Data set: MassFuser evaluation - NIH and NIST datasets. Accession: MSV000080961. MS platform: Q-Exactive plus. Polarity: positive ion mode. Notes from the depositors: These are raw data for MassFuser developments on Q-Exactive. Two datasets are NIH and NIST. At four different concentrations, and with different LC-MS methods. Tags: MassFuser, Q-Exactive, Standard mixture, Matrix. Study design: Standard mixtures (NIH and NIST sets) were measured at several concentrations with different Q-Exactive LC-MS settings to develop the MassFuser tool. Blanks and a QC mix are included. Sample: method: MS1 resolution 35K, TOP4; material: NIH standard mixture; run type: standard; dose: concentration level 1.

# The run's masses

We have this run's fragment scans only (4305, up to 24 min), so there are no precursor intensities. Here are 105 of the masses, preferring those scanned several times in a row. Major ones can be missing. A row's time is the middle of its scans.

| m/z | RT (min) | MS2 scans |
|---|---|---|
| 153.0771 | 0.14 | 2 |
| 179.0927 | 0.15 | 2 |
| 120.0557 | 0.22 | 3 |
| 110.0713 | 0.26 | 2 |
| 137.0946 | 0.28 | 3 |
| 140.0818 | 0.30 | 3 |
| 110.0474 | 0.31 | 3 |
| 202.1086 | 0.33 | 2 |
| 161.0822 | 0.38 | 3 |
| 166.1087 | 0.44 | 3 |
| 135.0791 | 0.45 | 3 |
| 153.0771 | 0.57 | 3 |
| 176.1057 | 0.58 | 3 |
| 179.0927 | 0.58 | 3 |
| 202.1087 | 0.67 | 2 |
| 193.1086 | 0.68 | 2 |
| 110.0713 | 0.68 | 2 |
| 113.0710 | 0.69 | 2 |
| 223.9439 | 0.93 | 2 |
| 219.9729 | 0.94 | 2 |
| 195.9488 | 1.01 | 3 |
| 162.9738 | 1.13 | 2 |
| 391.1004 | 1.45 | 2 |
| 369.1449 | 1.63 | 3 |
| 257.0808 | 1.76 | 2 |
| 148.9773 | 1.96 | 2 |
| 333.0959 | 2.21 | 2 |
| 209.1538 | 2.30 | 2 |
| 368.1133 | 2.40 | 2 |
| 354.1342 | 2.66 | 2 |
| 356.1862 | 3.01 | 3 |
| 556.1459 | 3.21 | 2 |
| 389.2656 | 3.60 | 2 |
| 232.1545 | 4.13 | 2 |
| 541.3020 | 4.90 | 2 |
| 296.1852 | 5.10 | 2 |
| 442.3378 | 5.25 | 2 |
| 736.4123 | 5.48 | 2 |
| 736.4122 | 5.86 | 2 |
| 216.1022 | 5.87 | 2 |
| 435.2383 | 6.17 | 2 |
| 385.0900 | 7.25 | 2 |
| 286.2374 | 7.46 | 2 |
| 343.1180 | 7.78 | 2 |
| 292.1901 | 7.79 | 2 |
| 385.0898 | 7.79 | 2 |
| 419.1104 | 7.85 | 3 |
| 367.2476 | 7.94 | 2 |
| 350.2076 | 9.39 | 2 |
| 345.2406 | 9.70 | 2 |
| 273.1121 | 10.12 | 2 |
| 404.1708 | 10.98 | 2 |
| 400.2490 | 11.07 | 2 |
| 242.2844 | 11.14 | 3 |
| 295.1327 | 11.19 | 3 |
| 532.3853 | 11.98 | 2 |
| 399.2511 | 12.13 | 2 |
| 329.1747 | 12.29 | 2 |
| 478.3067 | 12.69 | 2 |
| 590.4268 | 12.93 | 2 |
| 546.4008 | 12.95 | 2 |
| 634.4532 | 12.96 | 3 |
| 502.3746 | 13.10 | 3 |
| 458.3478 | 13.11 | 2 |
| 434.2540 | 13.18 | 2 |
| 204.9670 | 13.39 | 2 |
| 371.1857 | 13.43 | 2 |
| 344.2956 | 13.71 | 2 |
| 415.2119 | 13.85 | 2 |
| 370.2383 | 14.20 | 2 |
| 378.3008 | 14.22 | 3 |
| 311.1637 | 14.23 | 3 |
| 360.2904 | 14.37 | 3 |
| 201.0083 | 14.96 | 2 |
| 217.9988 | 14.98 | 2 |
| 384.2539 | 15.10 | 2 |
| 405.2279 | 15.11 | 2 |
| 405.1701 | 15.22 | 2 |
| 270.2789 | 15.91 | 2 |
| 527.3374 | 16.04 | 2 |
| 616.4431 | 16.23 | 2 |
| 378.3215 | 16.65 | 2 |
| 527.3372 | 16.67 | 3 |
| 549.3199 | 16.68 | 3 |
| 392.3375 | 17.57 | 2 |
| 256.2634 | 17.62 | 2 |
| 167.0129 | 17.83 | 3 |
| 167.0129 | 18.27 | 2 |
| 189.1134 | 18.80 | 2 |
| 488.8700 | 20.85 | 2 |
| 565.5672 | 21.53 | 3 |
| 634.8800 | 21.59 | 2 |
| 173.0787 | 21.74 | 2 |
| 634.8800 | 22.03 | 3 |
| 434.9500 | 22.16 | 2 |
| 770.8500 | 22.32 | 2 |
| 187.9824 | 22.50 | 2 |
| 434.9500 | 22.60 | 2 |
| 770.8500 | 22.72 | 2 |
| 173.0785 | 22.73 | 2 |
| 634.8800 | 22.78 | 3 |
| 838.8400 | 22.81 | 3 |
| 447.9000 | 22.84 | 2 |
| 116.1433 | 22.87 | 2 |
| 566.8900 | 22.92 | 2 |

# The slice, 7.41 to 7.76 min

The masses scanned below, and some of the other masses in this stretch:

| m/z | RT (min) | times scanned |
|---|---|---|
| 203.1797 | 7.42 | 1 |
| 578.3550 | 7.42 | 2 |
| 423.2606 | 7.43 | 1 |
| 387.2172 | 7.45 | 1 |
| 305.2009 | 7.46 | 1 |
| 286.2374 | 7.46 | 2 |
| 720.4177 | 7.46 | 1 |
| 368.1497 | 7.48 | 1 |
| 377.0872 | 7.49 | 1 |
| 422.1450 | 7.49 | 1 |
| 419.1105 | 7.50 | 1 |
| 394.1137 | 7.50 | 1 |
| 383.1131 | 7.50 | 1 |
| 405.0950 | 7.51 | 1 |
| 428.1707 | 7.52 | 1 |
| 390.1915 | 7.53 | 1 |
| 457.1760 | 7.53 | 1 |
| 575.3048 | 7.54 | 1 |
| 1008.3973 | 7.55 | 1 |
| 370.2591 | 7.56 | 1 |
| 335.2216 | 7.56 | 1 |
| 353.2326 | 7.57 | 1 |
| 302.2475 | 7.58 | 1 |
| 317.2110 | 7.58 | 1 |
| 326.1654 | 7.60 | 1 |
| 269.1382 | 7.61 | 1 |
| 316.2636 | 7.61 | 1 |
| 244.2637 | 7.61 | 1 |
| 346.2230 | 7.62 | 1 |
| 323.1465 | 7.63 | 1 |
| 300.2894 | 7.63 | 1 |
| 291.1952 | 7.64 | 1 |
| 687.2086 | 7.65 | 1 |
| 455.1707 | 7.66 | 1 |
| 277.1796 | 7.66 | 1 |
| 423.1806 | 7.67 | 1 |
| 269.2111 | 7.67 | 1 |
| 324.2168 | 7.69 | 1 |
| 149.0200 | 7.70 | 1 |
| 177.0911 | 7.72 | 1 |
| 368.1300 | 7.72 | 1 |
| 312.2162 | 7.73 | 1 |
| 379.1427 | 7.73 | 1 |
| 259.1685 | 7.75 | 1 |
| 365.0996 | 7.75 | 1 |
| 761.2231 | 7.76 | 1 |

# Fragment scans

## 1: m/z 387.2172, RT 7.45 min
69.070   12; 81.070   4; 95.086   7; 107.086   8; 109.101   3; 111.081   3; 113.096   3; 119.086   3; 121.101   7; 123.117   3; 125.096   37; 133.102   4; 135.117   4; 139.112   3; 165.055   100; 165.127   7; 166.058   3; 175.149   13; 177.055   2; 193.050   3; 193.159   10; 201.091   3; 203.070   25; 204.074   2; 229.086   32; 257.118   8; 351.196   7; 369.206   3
Ion formula C23H31O5+; adduct and structure open. Estimated probability 0.96.
Peaks:
  351.196 = C23H27O3+ (loss of 2 H2O)
  257.118 = C16H17O3+ (loss of C7H14O2)
  229.086 = C14H13O3+ (loss of C9H18O2)
  203.070 = C12H11O3+ (loss of C11H20O2)
  193.159 = C13H21O+ (loss of C10H10O4)
  175.149 = C13H19+
  165.127 = C11H17O+
  165.055 = C9H9O3+
  135.117 = C10H15+
  133.102 = C10H13+
  125.096 = C8H13O+
  121.101 = C9H13+
  107.086 = C8H11+
  95.086 = C7H11+
  81.070 = C6H9+
  69.070 = C5H9+

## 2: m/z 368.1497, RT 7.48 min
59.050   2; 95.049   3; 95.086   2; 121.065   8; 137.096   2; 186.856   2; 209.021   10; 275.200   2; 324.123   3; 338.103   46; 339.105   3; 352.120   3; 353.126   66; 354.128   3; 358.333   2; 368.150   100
Ion formula C21H22NO5+; adduct and structure open. Estimated probability 0.99.
Peaks:
  368.150 = precursor
  353.126 = C20H19NO5+•
  338.103 = C19H16NO5+ (loss of C2H6)
  324.123 = C19H18NO4+ (loss of C2H4O)
  121.065 = C8H9O+
  95.049 = C6H7O+

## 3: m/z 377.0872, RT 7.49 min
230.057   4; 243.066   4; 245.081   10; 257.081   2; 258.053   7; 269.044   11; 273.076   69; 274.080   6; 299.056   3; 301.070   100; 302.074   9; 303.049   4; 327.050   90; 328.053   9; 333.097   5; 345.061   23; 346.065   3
Ion formula C18H17O9+; adduct and structure open. Estimated probability 0.99.
Peaks:
  345.061 = C17H13O8+ (loss of CH4O)
  333.097 = C17H17O7+ (loss of CO2)
  327.050 = C17H11O7+
  303.049 = C15H11O7+ (loss of C3H6O2)
  301.070 = C16H13O6+ (loss of C2H4O3)
  273.076 = C15H13O5+ (loss of C3H4O4)
  269.044 = C15H9O5+ (loss of C3H8O4)
  245.081 = C14H13O4+ (loss of C4H4O5)

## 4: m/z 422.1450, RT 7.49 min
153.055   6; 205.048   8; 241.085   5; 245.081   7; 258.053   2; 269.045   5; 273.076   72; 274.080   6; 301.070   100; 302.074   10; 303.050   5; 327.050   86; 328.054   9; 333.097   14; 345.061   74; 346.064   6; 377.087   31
Ion formula C20H24NO9+; adduct and structure open. Estimated probability 0.99.
Peaks:
  377.087 = C18H17O9+ (loss of C2H7N)
  345.061 = C17H13O8+
  333.097 = C17H17O7+ (loss of C3H7NO2)
  327.050 = C17H11O7+
  303.050 = C15H11O7+ (loss of C5H13NO2)
  301.070 = C16H13O6+ (loss of C4H11NO3)
  273.076 = C15H13O5+ (loss of C5H11NO4)
  245.081 = C14H13O4+ (loss of C6H11NO5)
  153.055 = C8H9O3+

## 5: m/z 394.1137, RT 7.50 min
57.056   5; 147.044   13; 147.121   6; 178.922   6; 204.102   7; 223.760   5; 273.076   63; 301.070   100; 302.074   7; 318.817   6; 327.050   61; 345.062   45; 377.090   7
C18H20NO9+; most likely C18H16O9 as [M+NH4]+. No structure assigned. Estimated probability 0.96.
Peaks:
  345.062 = C17H13O8+
  327.050 = C17H11O7+
  301.070 = C16H13O6+ (loss of C2H7NO3)
  273.076 = C15H13O5+ (loss of C3H7NO4)
  204.102 = C12H14NO2+ (loss of C6H6O7)
  147.044 = C9H7O2+

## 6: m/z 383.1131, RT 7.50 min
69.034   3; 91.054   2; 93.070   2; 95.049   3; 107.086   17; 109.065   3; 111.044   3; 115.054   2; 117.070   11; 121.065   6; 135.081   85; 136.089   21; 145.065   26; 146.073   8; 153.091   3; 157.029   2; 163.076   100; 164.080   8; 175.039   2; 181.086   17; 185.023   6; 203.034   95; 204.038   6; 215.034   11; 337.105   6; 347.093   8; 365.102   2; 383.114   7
9-[[3-methyl-3-[(4-methyl-5-oxo-2H-furan-2-yl)methyl]oxiran-2-yl]methoxy]furo[3,2-g]chromen-7-one, C21H18O7, [M+H]+, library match (level 2). SMILES CC1=CC(CC2(C)OC2COc2c3occc3cc3ccc(=O)oc23)OC1=O.
Peaks:
  383.114 = precursor
  365.102 = C21H17O6+ (loss of H2O)
  347.093 = C21H15O5+ (loss of 2 H2O)
  215.034 = C12H7O4+ (piece *COc1c2occc2cc2ccc(=O)oc12)
  203.034 = C11H7O4+ (piece *Oc1c2occc2cc2ccc(=O)oc12)
  181.086 = C10H13O3+ (piece *CC1OC1(C)CC1C=C(C)C(=O)O1)
  175.039 = C10H7O3+
  163.076 = C10H11O2+
  153.091 = C9H13O2+
  145.065 = C10H9O+
  136.089 = C9H12O+•
  135.081 = C9H11O+
  121.065 = C8H9O+
  117.070 = C9H9+
  115.054 = C9H7+
  111.044 = C6H7O2+ (piece *CC1C=C(C)C(=O)O1)
  109.065 = C7H9O+
  107.086 = C8H11+
  95.049 = C6H7O+
  93.070 = C7H9+
  91.054 = C7H7+
  69.034 = C4H5O+

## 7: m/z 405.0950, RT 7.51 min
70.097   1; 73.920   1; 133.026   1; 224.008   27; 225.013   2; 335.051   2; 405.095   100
Elutes with scan 6, and together they fit one molecule, C21H18O7, as [M+H]+ there and [M+Na]+ here. Without that clue: CC1=CC(CC2(C)OC2COc2c3occc3cc3ccc(=O)oc23)OC1=O or a close isomer (C21H18O7, [M+Na]+). Estimated probability 1.00.
Peaks:
  405.095 = precursor
  133.026 = C6H6NaO2+

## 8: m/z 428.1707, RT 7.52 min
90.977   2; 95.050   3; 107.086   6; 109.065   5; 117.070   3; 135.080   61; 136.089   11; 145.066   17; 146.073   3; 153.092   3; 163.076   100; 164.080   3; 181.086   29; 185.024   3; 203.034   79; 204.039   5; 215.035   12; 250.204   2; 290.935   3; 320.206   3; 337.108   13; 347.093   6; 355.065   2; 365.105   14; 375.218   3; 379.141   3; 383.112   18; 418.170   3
C23H26NO7+; most likely C23H22O7 as [M+NH4]+. No structure assigned. Estimated probability 0.99.
Peaks:
  383.112 = C21H19O7+ (loss of C2H7N)
  347.093 = C21H15O5+
  337.108 = C20H17O5+ (loss of C3H9NO2)
  215.035 = C12H7O4+
  203.034 = C11H7O4+
  181.086 = C10H13O3+
  163.076 = C10H11O2+
  145.066 = C10H9O+
  136.089 = C9H12O+•
  135.080 = C9H11O+
  109.065 = C7H9O+
  107.086 = C8H11+

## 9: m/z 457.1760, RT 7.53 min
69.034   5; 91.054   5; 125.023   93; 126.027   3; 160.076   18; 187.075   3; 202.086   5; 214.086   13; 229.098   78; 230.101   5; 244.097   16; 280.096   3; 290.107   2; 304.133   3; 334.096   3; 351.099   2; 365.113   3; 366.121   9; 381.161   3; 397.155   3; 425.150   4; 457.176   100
C27H25N2O5+; most likely C27H24N2O5 as [M+H]+. No structure assigned. Estimated probability 0.94. Class: Kavalactones.
Peaks:
  457.176 = precursor
  425.150 = C26H21N2O4+ (loss of CH4O)
  366.121 = C20H18N2O5+•
  244.097 = C14H14NO3+
  229.098 = C13H13N2O2+
  214.086 = C13H12NO2+
  202.086 = C12H12NO2+
  160.076 = C10H10NO+
  125.023 = C6H5O3+
  91.054 = C7H7+
  69.034 = C4H5O+
Ranked candidates for C27H24N2O5 [M+H]+:
  Aspernigrin B, COc1cc(C(Cc2ccccc2)n2cc(C(N)=O)c(=O)cc2Cc2ccccc2)oc(=O)c1 0.70
  other 0.30

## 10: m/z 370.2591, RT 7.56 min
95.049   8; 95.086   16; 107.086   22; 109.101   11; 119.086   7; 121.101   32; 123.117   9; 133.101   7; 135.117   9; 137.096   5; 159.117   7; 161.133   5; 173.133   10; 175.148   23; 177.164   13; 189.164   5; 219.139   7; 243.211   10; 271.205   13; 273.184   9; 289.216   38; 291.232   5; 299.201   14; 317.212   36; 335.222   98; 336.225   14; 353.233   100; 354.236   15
C20H36NO5+; most likely C20H32O5 as [M+NH4]+. No structure assigned. Estimated probability 0.98.
Peaks:
  353.233 = C20H33O5+ (loss of NH3)
  335.222 = C20H31O4+ (loss of H2O + NH3)
  317.212 = C20H29O3+ (loss of 2 H2O + NH3)
  299.201 = C20H27O2+
  291.232 = C19H31O2+ (loss of CH5NO3)
  289.216 = C19H29O2+
  273.184 = C18H25O2+
  271.205 = C19H27O+
  243.211 = C18H27+
  189.164 = C14H21+ (loss of C6H15NO5)
  177.164 = C13H21+ (loss of C7H15NO5)
  175.148 = C13H19+ (loss of C7H17NO5)
  173.133 = C13H17+
  161.133 = C12H17+
  159.117 = C12H15+
  137.096 = C9H13O+
  135.117 = C10H15+
  133.101 = C10H13+
  123.117 = C9H15+
  121.101 = C9H13+
  119.086 = C9H11+
  109.101 = C8H13+
  107.086 = C8H11+
  95.086 = C7H11+
  95.049 = C6H7O+

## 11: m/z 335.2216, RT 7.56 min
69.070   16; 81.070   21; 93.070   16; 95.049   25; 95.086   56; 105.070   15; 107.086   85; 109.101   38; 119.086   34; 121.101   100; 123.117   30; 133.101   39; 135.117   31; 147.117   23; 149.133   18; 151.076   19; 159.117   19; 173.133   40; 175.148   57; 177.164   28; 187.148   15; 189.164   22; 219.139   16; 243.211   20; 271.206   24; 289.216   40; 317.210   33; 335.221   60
Appears at about the same time as scan 10, and together they fit one molecule, C20H32O5, as [M+NH4]+ there and [M+H-H2O]+ here. The ion is then C20H31O4+.
Peaks:
  335.221 = precursor
  317.210 = C20H29O3+ (loss of H2O)
  289.216 = C19H29O2+ (loss of CH2O2)
  271.206 = C19H27O+ (loss of CH2O2 + H2O)
  243.211 = C18H27+ (loss of C2H4O4)
  219.139 = C14H19O2+ (loss of C6H12O2)
  189.164 = C14H21+ (loss of C6H10O4)
  187.148 = C14H19+ (loss of C6H12O4)
  177.164 = C13H21+ (loss of C7H10O4)
  175.148 = C13H19+ (loss of C7H12O4)
  173.133 = C13H17+ (loss of C7H14O4)
  159.117 = C12H15+ (loss of C8H16O4)
  151.076 = C9H11O2+ (loss of C11H20O2)
  149.133 = C11H17+ (loss of C9H14O4)
  147.117 = C11H15+ (loss of C9H16O4)
  135.117 = C10H15+
  133.101 = C10H13+
  123.117 = C9H15+
  121.101 = C9H13+
  119.086 = C9H11+
  109.101 = C8H13+
  107.086 = C8H11+
  105.070 = C8H9+
  95.086 = C7H11+
  95.049 = C6H7O+
  93.070 = C7H9+
  81.070 = C6H9+
  69.070 = C5H9+

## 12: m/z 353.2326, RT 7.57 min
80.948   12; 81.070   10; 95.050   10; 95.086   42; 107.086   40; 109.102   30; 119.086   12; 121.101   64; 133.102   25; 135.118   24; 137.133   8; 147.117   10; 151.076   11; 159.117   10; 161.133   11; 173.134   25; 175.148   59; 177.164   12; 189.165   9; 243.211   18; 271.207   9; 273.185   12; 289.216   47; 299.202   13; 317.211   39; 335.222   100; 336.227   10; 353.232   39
Elutes with scan 10, and the two masses fit one molecule, C20H32O5, as [M+NH4]+ there and [M+H]+ here. So this ion is probably C20H33O5+.
Peaks:
  353.232 = precursor
  335.222 = C20H31O4+ (loss of H2O)
  317.211 = C20H29O3+ (loss of 2 H2O)
  289.216 = C19H29O2+ (loss of CH2O2 + H2O)
  273.185 = C18H25O2+
  271.207 = C19H27O+
  243.211 = C18H27+ (loss of C2H6O5)
  189.165 = C14H21+ (loss of C6H12O5)
  177.164 = C13H21+ (loss of C7H12O5)
  175.148 = C13H19+ (loss of C7H14O5)
  173.134 = C13H17+ (loss of C7H16O5)
  161.133 = C12H17+ (loss of C8H16O5)
  159.117 = C12H15+ (loss of C8H18O5)
  151.076 = C9H11O2+
  147.117 = C11H15+
  137.133 = C10H17+
  135.118 = C10H15+
  133.102 = C10H13+
  121.101 = C9H13+
  119.086 = C9H11+
  109.102 = C8H13+
  107.086 = C8H11+
  95.086 = C7H11+
  95.050 = C6H7O+
  81.070 = C6H9+

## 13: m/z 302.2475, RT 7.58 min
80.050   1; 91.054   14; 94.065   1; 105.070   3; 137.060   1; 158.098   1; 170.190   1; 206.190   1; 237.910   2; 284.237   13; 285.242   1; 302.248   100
Ion formula C20H32NO+; adduct and structure open. Estimated probability 0.97.
Peaks:
  302.248 = precursor
  284.237 = C20H30N+ (loss of H2O)
  206.190 = C14H24N+ (loss of C6H8O)
  170.190 = C11H24N+ (loss of C9H8O)
  105.070 = C8H9+ (loss of C12H23NO)
  94.065 = C6H8N+
  91.054 = C7H7+

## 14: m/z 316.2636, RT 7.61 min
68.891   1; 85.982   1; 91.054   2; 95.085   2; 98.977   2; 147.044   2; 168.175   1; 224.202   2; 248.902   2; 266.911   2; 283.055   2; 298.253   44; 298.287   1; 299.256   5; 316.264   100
C21H34NO+; most likely C21H33NO as [M+H]+. No structure assigned. Estimated probability 0.83.
Peaks:
  316.264 = precursor
  298.253 = C21H32N+ (loss of H2O)
  224.202 = C14H26NO+ (loss of C7H8)
  91.054 = C7H7+

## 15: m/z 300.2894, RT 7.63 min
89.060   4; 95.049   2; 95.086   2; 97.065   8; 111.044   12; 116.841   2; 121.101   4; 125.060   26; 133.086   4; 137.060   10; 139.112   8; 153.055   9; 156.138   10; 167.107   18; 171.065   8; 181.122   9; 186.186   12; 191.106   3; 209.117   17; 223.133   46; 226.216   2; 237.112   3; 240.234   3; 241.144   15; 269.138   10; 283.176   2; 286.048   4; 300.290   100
By mass alone: 156.138 C9H18NO+, 97.065 C6H9O+, 95.086 C7H11+, 89.060 C4H9O2+. No formula scored well. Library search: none.

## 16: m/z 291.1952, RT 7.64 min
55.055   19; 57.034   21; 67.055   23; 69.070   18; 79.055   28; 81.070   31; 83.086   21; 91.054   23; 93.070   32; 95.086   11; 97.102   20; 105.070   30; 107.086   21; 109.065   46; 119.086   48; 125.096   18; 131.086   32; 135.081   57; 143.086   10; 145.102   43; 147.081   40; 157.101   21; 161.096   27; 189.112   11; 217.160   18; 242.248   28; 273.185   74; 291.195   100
Ion formula C18H27O3+; adduct and structure open. Estimated probability 1.00.
Peaks:
  291.195 = precursor
  273.185 = C18H25O2+ (loss of H2O)
  217.160 = C15H21O+ (loss of C3H6O2)
  161.096 = C11H13O+ (loss of C7H14O2)
  157.101 = C12H13+ (loss of C6H14O3)
  147.081 = C10H11O+ (loss of C8H16O2)
  145.102 = C11H13+ (loss of C7H14O3)
  143.086 = C11H11+ (loss of C7H16O3)
  135.081 = C9H11O+ (loss of C9H16O2)
  131.086 = C10H11+ (loss of C8H16O3)
  125.096 = C8H13O+ (loss of C10H14O2)
  119.086 = C9H11+ (loss of C9H16O3)
  109.065 = C7H9O+ (loss of C11H18O2)
  107.086 = C8H11+ (loss of C10H16O3)
  105.070 = C8H9+ (loss of C10H18O3)
  97.102 = C7H13+ (loss of C11H14O3)
  95.086 = C7H11+ (loss of C11H16O3)
  93.070 = C7H9+ (loss of C11H18O3)
  91.054 = C7H7+
  83.086 = C6H11+
  81.070 = C6H9+
  79.055 = C6H7+
  69.070 = C5H9+
  67.055 = C5H7+
  57.034 = C3H5O+
  55.055 = C4H7+

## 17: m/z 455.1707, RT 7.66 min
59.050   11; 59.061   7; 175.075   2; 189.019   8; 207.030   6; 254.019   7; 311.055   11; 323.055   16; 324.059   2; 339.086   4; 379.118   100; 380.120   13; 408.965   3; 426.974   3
C25H27O8+; most likely C25H26O8 as [M+H]+. No structure assigned. Estimated probability 0.77.
Peaks:
  379.118 = C22H19O6+ (loss of C3H8O2)
  323.055 = C18H11O6+ (loss of C7H16O2)
  311.055 = C17H11O6+ (loss of C8H16O2)
  207.030 = C10H7O5+
  59.050 = C3H7O+

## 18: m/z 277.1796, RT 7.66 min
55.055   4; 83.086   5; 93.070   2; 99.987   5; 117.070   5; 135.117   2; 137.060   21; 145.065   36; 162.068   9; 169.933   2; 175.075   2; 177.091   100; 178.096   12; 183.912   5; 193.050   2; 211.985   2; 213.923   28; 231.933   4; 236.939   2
Ion formula C17H25O3+; adduct and structure open. Estimated probability 1.00. Class: Phenols.
Peaks:
  177.091 = C11H13O2+ (loss of C6H12O)
  145.065 = C10H9O+ (loss of C7H16O2)
  137.060 = C8H9O2+ (loss of C9H16O)
  117.070 = C9H9+ (loss of C8H16O3)
  83.086 = C6H11+ (loss of C11H14O3)

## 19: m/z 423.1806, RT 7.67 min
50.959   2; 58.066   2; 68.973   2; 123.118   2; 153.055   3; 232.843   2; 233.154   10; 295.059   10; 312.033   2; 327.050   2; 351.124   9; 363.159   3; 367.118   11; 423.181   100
Ion formula C25H27O6+; adduct and structure open. Estimated probability 0.98.
Peaks:
  423.181 = precursor
  367.118 = C21H19O6+ (loss of C4H8)
  363.159 = C23H23O4+ (loss of C2H4O2)
  351.124 = C21H19O5+ (loss of C4H8O)
  233.154 = C15H21O2+ (loss of C10H6O4)
  153.055 = C8H9O3+
  123.118 = C9H15+

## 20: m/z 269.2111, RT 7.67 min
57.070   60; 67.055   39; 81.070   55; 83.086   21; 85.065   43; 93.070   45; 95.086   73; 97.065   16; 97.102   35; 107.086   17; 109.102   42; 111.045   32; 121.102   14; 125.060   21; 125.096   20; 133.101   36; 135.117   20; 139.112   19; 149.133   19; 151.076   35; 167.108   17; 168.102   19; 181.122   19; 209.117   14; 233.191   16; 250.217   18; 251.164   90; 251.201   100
Ion formula C16H29O3+; adduct and structure open. Estimated probability 0.99.
Peaks:
  251.201 = C16H27O2+ (loss of H2O)
  233.191 = C16H25O+ (loss of 2 H2O)
  181.122 = C11H17O2+ (loss of C5H12O)
  149.133 = C11H17+ (loss of C5H12O3)
  139.112 = C9H15O+ (loss of C7H14O2)
  135.117 = C10H15+ (loss of C6H14O3)
  133.101 = C10H13+
  125.096 = C8H13O+ (loss of C8H16O2)
  125.060 = C7H9O2+ (loss of C9H20O)
  121.102 = C9H13+ (loss of C7H16O3)
  111.045 = C6H7O2+ (loss of C10H22O)
  109.102 = C8H13+ (loss of C8H16O3)
  107.086 = C8H11+ (loss of C8H18O3)
  97.102 = C7H13+ (loss of C9H16O3)
  97.065 = C6H9O+ (loss of C10H20O2)
  95.086 = C7H11+ (loss of C9H18O3)
  93.070 = C7H9+ (loss of C9H20O3)
  85.065 = C5H9O+ (loss of C11H20O2)
  83.086 = C6H11+ (loss of C10H18O3)
  81.070 = C6H9+ (loss of C10H20O3)
  67.055 = C5H7+
  57.070 = C4H9+

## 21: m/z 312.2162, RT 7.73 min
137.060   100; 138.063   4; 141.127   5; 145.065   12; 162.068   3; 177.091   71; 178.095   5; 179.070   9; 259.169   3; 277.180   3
C17H26O4, seen as [M+NH4]+. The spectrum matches 6-Gingerol, CCCCCC(O)CC(=O)CCc1ccc(O)c(OC)c1 (MSI level 2).
Peaks:
  259.169 = C17H23O2+ (loss of 2 H2O + NH3)
  145.065 = C10H9O+
  137.060 = C8H9O2+ (loss of C9H21NO2)

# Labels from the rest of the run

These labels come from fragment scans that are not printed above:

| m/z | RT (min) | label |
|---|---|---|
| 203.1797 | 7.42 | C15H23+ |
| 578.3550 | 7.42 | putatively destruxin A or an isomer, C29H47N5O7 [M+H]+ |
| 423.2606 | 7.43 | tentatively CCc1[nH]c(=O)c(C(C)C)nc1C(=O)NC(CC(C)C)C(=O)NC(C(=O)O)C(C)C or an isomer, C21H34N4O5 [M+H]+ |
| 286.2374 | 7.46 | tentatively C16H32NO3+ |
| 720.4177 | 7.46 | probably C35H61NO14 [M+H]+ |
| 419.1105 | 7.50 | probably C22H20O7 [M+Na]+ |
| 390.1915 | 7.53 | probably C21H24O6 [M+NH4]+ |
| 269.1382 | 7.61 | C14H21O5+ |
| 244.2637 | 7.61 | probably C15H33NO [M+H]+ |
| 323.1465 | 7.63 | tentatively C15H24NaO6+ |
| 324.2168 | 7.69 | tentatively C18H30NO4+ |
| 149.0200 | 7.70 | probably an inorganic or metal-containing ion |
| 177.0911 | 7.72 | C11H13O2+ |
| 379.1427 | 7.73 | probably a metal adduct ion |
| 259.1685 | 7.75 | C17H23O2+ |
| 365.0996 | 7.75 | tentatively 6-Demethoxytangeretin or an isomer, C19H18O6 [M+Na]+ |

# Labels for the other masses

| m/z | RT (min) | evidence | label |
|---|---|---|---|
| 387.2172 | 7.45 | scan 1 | C23H31O5+ |
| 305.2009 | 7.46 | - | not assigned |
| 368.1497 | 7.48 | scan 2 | C21H22NO5+ |
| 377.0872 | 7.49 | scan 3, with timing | probably [M+H]+ of the molecule that gives 394.1137 (C18H16O9) |
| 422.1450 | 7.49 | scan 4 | C20H24NO9+ |
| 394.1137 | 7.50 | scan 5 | probably C18H16O9 [M+NH4]+ |
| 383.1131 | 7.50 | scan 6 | putatively 9-[[3-methyl-3-[(4-methyl-5-oxo-2H-furan-2-yl)methyl]oxiran-2-yl]methoxy]furo[3,2-g]chromen-7-one, C21H18O7 [M+H]+ |
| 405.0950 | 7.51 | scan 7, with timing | CC1=CC(CC2(C)OC2COc2c3occc3cc3ccc(=O)oc23)OC1=O or an isomer, C21H18O7 [M+Na]+, though it may just be [M+Na]+ of the molecule that gives 383.1131 (C21H18O7) |
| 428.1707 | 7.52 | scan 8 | probably C23H22O7 [M+NH4]+ |
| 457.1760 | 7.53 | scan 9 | probably C27H24N2O5 [M+H]+ |
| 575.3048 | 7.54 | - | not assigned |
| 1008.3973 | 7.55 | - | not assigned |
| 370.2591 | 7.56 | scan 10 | probably C20H32O5 [M+NH4]+ |
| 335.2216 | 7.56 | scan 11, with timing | probably [M+H-H2O]+ of the molecule that gives 370.2591 (C20H32O5) |
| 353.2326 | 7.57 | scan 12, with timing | probably [M+H]+ of the molecule that gives 370.2591 (C20H32O5) |
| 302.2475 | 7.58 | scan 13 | C20H32NO+ |
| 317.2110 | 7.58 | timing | probably [M+H-2H2O]+ of the molecule that gives 370.2591 (C20H32O5) |
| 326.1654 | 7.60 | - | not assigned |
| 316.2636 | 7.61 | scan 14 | probably C21H33NO [M+H]+ |
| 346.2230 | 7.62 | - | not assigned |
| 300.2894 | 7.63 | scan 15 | not assigned |
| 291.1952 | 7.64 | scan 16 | C18H27O3+ |
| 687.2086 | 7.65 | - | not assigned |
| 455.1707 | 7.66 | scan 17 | probably C25H26O8 [M+H]+ |
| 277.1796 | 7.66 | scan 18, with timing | probably [M+H-H2O]+ of the molecule that gives 312.2162 (putatively 6-Gingerol) |
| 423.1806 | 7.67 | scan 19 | C25H27O6+ |
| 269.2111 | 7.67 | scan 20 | C16H29O3+ |
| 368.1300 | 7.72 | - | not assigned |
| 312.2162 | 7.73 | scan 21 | putatively 6-Gingerol, C17H26O4 [M+NH4]+ |
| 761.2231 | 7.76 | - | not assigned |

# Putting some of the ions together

- At 7.50 min, 2 masses probably come from one molecule, C18H16O9: 394.1137 [M+NH4]+ and 377.0872 [M+H]+.
- At 7.56 min, 4 masses probably come from one molecule, C20H32O5: 370.2591 [M+NH4]+, 353.2326 [M+H]+, 335.2216 [M+H-H2O]+ and 317.2110 [M+H-2H2O]+.
- At 7.73 min, 2 masses probably come from one molecule, putatively 6-Gingerol (C17H26O4): 312.2162 [M+NH4]+ and 277.1796 [M+H-H2O]+.